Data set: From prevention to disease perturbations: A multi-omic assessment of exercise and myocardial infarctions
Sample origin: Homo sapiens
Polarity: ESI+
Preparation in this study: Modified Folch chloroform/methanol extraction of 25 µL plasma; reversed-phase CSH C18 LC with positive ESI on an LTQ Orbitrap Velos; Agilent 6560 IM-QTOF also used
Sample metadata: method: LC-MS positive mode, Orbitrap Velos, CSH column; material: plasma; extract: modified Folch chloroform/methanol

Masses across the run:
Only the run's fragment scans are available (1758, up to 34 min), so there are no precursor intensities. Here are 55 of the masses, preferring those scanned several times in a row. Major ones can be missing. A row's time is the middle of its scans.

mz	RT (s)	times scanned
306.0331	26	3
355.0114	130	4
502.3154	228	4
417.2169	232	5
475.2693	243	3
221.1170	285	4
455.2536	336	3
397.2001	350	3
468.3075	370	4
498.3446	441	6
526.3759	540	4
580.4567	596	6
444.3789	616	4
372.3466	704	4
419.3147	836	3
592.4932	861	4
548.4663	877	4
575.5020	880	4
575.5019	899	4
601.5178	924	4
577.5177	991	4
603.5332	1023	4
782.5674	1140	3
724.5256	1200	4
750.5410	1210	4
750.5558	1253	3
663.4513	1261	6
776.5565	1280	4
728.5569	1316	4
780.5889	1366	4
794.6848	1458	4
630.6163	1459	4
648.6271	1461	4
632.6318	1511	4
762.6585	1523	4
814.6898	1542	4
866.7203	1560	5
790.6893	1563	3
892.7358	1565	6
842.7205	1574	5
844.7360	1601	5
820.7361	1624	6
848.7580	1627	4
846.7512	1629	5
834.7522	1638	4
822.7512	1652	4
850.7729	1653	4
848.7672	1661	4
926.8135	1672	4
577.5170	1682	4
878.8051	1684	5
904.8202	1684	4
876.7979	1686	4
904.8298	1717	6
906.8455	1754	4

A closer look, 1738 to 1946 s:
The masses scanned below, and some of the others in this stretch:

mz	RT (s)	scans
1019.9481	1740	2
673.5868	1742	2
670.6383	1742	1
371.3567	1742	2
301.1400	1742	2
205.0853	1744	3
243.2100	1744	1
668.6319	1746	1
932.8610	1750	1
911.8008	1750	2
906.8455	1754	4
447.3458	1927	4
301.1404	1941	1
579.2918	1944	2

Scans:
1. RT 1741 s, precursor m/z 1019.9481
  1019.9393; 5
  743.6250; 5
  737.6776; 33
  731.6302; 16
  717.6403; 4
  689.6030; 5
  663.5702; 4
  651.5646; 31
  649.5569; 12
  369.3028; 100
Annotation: Tentative composition C72H123O2+. A better scan would help confirm this. Much of the strong signal is not assigned to this ion.

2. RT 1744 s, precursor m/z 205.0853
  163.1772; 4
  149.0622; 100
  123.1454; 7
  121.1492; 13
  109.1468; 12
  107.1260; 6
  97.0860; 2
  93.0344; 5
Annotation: Tentative composition C12H13O3+. Much of the strong signal is not assigned to this ion.

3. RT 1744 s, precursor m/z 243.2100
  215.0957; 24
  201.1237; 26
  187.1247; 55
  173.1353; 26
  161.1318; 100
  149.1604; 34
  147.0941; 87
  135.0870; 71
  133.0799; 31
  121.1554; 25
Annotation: Composition C18H27+; not identified further. A better scan would help confirm this. Much of the strong signal is not assigned to this ion.

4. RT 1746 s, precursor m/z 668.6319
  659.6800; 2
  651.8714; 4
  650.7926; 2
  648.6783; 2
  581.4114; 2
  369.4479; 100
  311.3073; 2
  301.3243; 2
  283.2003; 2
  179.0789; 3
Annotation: Composition C45H82NO2+; not identified further. A better scan would help confirm this.

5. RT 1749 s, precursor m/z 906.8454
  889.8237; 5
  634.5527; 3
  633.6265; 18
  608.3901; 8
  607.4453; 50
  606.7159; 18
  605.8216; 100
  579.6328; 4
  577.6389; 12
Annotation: Tentative composition C57H112NO6+.

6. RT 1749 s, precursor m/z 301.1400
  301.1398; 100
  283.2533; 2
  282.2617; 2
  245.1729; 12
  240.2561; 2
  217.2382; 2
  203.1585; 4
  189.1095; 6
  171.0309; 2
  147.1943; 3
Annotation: Tentative composition C16H22NaO4+. A better scan would help confirm this.

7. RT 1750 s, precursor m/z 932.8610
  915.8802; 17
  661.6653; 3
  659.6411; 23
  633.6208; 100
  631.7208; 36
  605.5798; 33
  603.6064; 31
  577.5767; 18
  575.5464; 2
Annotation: Tentative composition C59H114NO6+.

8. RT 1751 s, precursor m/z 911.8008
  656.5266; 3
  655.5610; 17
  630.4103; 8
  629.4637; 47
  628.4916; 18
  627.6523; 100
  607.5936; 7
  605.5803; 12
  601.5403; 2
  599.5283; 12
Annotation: Composition C57H108NaO6+; not identified further. A better scan would help confirm this.

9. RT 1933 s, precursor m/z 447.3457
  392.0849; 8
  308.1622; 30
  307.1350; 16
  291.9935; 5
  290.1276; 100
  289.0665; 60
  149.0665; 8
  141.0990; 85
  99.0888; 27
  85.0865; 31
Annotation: Tentative composition C28H47O4+. A better scan would help confirm this. Much of the strong signal is not assigned to this ion.

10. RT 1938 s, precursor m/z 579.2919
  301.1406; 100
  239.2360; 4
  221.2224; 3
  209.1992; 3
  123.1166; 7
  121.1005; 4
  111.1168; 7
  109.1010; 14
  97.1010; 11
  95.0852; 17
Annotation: Tentative composition C32H44NaO8+.
Assigned peaks:
- 95.0852 = C7H11+
- 97.1010 = C7H13+
- 109.1010 = C8H13+
- 111.1168 = C8H15+
- 123.1166 = C9H15+
- 239.2360 = C16H31O+
- 301.1406 = C16H22NaO4+

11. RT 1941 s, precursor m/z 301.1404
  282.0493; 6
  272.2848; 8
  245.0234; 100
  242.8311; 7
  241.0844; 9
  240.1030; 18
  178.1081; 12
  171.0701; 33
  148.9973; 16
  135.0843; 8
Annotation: Tentative composition C16H22NaO4+. A better scan would help confirm this.

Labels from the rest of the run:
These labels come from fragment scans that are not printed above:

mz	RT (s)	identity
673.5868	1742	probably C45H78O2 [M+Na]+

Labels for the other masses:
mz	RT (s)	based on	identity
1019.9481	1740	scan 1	tentatively C72H123O2+ (the spectrum may be mixed)
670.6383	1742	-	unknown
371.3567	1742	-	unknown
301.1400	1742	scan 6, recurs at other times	tentatively C16H22NaO4+ (perhaps background, or a peak's tail)
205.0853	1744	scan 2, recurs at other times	tentatively C12H13O3+ (the spectrum may be mixed) (perhaps background, or a peak's tail)
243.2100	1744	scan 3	probably C18H27+ (the spectrum may be mixed)
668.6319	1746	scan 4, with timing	probably [M+NH4]+ of the molecule that gives 673.5868 (C45H78O2)
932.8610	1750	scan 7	tentatively C59H114NO6+
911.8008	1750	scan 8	probably C57H108NaO6+
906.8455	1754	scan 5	tentatively C57H112NO6+
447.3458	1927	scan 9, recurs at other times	tentatively C28H47O4+ (the spectrum may be mixed) (perhaps background, or a peak's tail)
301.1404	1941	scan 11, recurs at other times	tentatively C16H22NaO4+ (perhaps background, or a peak's tail)
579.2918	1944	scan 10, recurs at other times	tentatively C32H44NaO8+ (perhaps background, or a peak's tail)

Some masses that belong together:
- At 1742 s, 2 masses probably come from one molecule, C45H78O2: 673.5868 [M+Na]+ and 668.6319 [M+NH4]+.